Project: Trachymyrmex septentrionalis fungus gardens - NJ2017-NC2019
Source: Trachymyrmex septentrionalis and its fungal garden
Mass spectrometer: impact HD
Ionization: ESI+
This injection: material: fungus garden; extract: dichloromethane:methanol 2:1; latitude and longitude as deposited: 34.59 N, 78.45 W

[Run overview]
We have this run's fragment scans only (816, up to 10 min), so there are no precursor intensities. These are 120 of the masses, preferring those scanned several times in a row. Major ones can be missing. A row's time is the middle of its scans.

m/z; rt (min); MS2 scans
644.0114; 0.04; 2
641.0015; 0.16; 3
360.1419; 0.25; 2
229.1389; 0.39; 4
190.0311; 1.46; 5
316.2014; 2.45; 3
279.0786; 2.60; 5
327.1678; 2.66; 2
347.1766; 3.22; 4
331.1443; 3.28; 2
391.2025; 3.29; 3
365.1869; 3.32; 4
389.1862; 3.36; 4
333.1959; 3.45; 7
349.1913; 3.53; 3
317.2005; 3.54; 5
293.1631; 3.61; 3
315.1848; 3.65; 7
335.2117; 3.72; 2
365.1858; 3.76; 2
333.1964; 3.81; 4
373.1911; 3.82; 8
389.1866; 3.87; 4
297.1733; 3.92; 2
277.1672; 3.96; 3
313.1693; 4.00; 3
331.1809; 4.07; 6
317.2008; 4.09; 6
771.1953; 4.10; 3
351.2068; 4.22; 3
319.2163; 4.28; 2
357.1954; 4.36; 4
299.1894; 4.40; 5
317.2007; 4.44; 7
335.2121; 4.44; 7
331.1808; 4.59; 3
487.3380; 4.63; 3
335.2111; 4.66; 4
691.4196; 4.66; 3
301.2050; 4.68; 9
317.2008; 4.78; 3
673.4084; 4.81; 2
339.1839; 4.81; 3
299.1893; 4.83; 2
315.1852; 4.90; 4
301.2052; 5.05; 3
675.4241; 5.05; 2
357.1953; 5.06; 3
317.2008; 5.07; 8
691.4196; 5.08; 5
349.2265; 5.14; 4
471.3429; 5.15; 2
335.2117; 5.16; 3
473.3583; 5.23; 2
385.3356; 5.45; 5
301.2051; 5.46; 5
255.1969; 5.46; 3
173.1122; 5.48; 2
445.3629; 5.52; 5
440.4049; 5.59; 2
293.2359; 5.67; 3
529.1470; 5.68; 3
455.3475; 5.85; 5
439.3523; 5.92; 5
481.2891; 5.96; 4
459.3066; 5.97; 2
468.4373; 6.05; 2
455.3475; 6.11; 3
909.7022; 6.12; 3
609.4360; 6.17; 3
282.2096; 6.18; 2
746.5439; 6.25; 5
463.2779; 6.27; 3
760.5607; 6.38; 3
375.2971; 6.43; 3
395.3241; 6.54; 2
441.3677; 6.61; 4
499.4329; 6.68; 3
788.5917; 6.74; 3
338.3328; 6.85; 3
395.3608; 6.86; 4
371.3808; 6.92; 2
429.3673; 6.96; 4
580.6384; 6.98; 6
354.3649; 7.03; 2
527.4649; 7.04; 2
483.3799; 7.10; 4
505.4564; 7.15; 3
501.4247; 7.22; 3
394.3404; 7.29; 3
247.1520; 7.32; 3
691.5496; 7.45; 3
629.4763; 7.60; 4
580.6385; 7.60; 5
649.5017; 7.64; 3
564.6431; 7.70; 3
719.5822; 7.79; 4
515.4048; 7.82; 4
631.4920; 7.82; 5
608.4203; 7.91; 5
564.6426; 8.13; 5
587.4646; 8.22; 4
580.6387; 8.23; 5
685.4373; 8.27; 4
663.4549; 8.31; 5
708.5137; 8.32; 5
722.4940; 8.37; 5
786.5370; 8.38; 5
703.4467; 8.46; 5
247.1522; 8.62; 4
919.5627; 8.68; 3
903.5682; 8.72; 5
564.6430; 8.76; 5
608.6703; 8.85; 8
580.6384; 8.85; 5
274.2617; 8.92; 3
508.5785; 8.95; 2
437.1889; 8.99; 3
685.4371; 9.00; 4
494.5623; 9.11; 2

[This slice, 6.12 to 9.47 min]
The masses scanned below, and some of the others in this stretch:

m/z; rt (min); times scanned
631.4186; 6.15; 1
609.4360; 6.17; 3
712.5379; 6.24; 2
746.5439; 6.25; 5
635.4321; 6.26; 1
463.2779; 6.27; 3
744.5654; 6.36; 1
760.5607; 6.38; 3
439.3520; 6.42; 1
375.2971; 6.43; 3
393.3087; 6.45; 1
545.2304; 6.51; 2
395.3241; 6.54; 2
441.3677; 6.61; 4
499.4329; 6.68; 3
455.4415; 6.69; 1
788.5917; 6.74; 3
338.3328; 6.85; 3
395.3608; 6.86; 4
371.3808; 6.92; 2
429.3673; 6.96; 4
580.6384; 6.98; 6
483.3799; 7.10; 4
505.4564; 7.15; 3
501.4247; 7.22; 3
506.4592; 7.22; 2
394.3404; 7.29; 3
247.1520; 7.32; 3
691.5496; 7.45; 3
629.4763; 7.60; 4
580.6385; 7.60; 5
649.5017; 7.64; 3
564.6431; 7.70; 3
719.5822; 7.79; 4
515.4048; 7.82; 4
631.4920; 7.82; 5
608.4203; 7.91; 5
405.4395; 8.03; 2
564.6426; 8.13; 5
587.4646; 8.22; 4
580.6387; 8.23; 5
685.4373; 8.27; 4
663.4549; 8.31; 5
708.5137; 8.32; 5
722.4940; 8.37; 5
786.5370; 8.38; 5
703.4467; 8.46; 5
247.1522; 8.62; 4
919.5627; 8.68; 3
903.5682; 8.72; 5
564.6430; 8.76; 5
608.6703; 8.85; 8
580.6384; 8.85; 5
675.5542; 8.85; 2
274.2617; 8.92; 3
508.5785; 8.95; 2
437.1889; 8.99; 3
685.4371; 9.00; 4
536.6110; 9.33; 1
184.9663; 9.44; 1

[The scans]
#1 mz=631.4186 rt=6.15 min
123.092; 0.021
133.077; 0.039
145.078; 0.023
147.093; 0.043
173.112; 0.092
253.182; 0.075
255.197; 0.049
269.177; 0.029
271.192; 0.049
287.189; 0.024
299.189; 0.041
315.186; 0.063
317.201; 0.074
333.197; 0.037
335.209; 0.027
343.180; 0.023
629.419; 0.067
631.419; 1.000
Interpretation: Tentative composition C35H60NaO8+. A better scan would help confirm this.

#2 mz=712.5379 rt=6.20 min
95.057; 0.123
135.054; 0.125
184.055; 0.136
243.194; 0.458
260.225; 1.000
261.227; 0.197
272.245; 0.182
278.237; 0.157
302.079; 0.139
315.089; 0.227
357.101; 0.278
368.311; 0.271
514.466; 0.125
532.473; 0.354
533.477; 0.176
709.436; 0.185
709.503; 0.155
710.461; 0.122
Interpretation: Tentative composition C40H74NO9+. A better scan would help confirm this.

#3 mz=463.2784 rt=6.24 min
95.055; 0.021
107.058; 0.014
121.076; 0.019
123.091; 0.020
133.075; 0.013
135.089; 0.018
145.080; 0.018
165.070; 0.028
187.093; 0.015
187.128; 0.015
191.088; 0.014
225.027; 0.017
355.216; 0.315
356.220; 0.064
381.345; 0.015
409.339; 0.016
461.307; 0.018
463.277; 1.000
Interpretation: Small ions: 165.070 C13H9+, 123.091 C7H11N2+, 121.076 C7H9N2+. No formula scored well. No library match.

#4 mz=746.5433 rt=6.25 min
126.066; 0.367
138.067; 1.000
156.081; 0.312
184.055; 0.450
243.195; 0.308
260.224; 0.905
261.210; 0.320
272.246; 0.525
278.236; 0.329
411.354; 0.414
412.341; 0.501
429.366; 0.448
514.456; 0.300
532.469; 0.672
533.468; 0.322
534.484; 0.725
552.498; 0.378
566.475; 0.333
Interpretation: Small ions: 156.081 C11H10N+, 126.066 C5H8N3O+. No formula scored well. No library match.

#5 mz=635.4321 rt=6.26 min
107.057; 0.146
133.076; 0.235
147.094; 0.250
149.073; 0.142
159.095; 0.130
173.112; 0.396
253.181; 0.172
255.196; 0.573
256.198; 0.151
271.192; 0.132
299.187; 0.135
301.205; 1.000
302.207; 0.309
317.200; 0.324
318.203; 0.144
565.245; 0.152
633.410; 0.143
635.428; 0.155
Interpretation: Small ions: 133.076 C8H9N2+. No formula scored well. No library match.

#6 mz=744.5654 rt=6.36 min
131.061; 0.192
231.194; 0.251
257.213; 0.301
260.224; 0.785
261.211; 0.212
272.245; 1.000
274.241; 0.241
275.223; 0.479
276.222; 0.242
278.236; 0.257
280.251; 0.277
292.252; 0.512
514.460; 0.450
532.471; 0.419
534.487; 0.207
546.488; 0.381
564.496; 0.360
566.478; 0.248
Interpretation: No formula scored well. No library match.

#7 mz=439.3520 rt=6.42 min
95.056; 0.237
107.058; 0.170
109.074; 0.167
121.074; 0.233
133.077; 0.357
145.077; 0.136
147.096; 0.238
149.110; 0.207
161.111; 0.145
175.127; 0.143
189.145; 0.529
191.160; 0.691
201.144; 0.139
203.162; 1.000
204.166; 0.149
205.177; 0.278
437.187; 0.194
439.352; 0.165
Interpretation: No formula scored well. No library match.

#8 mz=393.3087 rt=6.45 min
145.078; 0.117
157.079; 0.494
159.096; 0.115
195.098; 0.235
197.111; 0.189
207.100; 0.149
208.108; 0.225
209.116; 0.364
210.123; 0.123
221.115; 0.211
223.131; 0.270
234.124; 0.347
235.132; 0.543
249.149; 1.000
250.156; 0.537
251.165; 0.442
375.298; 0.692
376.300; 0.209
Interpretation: Precursor loses H2O to 375.298. No formula scored well. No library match.

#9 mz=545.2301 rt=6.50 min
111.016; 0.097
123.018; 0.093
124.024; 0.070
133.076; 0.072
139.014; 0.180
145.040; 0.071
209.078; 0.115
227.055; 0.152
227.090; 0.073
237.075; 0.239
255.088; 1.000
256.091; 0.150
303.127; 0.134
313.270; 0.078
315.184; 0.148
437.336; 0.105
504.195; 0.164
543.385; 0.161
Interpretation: Small ions: 139.014 C5H3N2O3+, 133.076 C8H9N2+. No formula scored well. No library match.

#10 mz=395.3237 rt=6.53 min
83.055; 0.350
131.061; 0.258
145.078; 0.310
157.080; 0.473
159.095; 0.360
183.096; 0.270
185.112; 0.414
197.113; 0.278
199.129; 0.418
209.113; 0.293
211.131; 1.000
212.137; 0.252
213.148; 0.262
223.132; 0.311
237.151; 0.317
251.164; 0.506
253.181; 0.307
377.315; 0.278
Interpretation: Small ions: 131.061 C8H7N2+. No formula scored well. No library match.

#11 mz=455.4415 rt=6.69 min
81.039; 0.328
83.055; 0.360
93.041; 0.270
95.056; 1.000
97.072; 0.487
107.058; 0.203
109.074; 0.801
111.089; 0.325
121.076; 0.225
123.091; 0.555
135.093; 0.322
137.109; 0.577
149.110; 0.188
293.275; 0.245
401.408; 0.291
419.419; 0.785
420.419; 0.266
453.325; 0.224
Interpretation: Precursor loses 2 H2O to 419.419, 3 H2O to 401.408. Small ions: 121.076 C7H9N2+. No formula scored well. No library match.

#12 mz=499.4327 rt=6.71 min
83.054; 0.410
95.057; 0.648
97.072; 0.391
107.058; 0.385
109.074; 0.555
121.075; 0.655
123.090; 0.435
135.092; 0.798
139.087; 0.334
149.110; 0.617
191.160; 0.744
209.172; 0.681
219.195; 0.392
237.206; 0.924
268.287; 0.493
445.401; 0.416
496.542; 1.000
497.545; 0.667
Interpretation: Precursor loses 3 H2O to 445.401. Small ions: 135.092 C8H11N2+. No formula scored well. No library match.

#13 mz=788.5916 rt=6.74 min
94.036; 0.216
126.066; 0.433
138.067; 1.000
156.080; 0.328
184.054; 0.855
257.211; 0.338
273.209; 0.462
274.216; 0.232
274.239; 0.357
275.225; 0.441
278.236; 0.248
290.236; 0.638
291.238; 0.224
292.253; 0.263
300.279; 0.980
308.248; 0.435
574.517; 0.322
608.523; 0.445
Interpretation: Small ions: 126.066 C5H8N3O+. No formula scored well. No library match.

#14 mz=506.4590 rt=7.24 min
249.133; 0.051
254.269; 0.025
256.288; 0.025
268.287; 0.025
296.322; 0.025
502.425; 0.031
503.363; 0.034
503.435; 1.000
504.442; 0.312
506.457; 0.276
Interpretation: Tentative formulas, best first: C32H60NO3+ 0.39. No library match.

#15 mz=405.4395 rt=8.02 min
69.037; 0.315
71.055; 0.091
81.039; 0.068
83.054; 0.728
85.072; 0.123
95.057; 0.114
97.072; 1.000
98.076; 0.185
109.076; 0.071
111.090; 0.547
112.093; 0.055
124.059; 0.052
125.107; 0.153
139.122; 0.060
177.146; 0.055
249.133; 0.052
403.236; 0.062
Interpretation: Small ions: 125.107 C7H13N2+, 109.076 C6H9N2+. No formula scored well. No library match.

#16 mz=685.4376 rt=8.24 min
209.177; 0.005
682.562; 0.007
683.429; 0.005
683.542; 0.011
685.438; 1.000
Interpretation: Composition C42H63NaO4P+; not identified further. This ion alone may not settle the call.

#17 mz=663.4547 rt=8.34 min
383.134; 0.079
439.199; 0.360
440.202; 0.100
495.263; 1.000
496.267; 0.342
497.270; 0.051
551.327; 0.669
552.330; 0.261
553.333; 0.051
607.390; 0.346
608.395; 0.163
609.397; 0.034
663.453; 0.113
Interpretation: Level 2: Tris(2,4-di-tert-butylphenyl)phosphate | C42H63O4P | [M+H]+ | CC(C)(C)c1ccc(OP(=O)(Oc2ccc(C(C)(C)C)cc2C(C)(C)C)Oc2ccc(C(C)(C)C)cc2C(C)(C)C)c(C(C)(C)C)c1 No standard was run, so an isomer is possible. Class: Organic acids and derivatives > Organic phosphoric acids and derivatives.
Assigned peaks:
551.327: C34H48O4P+
607.390: C38H56O4P+
663.453: C42H64O4P+ (precursor)

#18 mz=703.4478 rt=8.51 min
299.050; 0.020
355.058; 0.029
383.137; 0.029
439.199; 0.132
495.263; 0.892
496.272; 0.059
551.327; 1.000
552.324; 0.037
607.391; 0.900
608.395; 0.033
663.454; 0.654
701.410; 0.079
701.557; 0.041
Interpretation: Tentative composition C42H65NaO5P+.
Assigned peaks:
439.199: C24H33NaO4P+
495.263: C28H41NaO4P+
607.391: C38H56O4P+
663.454: C42H64O4P+

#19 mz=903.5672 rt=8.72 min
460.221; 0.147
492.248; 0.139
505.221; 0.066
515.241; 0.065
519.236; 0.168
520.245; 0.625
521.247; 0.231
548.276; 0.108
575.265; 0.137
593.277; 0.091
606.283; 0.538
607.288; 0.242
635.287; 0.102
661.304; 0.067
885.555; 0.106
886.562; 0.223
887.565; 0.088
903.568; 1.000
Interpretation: Tentative composition C55H75N4O7+. A better scan would help confirm this.
Assigned peaks:
460.221: C24H32N2O7+•
492.248: C28H34N3O5+
519.236: C29H33N3O6+•
520.245: C29H34N3O6+
548.276: C31H38N3O6+
575.265: C35H35N4O4+
593.277: C35H37N4O5+
606.283: C36H38N4O5+•
635.287: C37H39N4O6+
885.555: C55H73N4O6+
886.562: C55H74N4O6+•
903.568: C55H75N4O7+ (precursor)

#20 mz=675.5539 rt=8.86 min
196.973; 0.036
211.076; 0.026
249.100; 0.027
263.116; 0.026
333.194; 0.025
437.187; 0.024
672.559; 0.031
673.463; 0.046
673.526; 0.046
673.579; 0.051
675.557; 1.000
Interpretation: Reads as inorganic or metal-containing ion. A better scan would help confirm this.

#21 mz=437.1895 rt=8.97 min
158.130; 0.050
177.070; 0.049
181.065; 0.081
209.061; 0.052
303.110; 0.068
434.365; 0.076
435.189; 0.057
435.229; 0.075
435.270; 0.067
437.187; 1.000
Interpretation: Tentative composition C25H29N2O3S+. A better scan would help confirm this.

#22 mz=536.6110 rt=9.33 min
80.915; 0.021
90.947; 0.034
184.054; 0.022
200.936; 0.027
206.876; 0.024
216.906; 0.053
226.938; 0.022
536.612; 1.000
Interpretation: Reads as inorganic or metal-containing ion.

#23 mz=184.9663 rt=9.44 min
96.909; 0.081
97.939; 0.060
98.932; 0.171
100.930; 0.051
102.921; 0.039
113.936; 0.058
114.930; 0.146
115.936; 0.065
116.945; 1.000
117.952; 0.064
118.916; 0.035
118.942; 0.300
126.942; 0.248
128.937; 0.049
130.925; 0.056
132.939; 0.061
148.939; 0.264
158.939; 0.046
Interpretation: Reads as inorganic or metal-containing ion.

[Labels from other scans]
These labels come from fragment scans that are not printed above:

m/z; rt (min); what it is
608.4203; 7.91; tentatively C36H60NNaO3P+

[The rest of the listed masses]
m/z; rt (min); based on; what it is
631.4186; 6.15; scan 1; tentatively C35H60NaO8+
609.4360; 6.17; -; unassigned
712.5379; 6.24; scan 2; tentatively C40H74NO9+
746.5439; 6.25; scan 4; unassigned
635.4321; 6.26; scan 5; unassigned
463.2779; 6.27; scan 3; unassigned
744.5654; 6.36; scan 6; unassigned
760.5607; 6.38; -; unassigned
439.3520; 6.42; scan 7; unassigned
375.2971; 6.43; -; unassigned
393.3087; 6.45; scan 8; unassigned
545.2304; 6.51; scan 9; unassigned
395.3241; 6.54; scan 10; unassigned
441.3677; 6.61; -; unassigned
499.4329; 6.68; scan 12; unassigned
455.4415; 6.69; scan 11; unassigned
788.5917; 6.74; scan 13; unassigned
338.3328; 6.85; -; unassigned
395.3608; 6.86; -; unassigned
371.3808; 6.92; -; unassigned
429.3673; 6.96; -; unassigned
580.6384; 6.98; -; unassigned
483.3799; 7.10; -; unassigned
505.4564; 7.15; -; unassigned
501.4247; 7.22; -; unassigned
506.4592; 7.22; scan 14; unassigned
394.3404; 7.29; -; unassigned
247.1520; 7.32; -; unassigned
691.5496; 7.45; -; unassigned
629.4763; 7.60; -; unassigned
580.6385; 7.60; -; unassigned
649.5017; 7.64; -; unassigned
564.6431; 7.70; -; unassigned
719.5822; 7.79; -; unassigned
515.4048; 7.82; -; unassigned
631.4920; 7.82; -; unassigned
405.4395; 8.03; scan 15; unassigned
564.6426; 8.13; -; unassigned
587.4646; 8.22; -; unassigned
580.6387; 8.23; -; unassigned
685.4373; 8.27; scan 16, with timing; probably [M+Na]+ of the molecule that gives 663.4549 (putatively Tris(2,4-di-tert-butylphenyl)phosphate), usually a lab contaminant
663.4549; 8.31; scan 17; putatively Tris(2,4-di-tert-butylphenyl)phosphate, C42H63O4P [M+H]+, usually a lab contaminant
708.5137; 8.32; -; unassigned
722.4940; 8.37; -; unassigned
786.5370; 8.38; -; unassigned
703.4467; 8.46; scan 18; tentatively C42H65NaO5P+
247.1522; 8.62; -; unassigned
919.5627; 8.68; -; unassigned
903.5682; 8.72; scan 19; tentatively C55H75N4O7+
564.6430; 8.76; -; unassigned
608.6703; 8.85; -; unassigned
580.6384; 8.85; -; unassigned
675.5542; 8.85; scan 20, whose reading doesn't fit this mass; unassigned
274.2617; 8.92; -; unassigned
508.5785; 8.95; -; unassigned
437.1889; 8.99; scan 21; tentatively C25H29N2O3S+
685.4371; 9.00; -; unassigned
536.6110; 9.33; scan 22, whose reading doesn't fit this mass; unassigned
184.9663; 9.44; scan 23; probably an inorganic or metal-containing ion

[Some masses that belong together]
- At 8.31 min, 2 masses probably come from one molecule, putatively Tris(2,4-di-tert-butylphenyl)phosphate (C42H63O4P), usually a lab contaminant: 663.4549 [M+H]+ and 685.4373 [M+Na]+.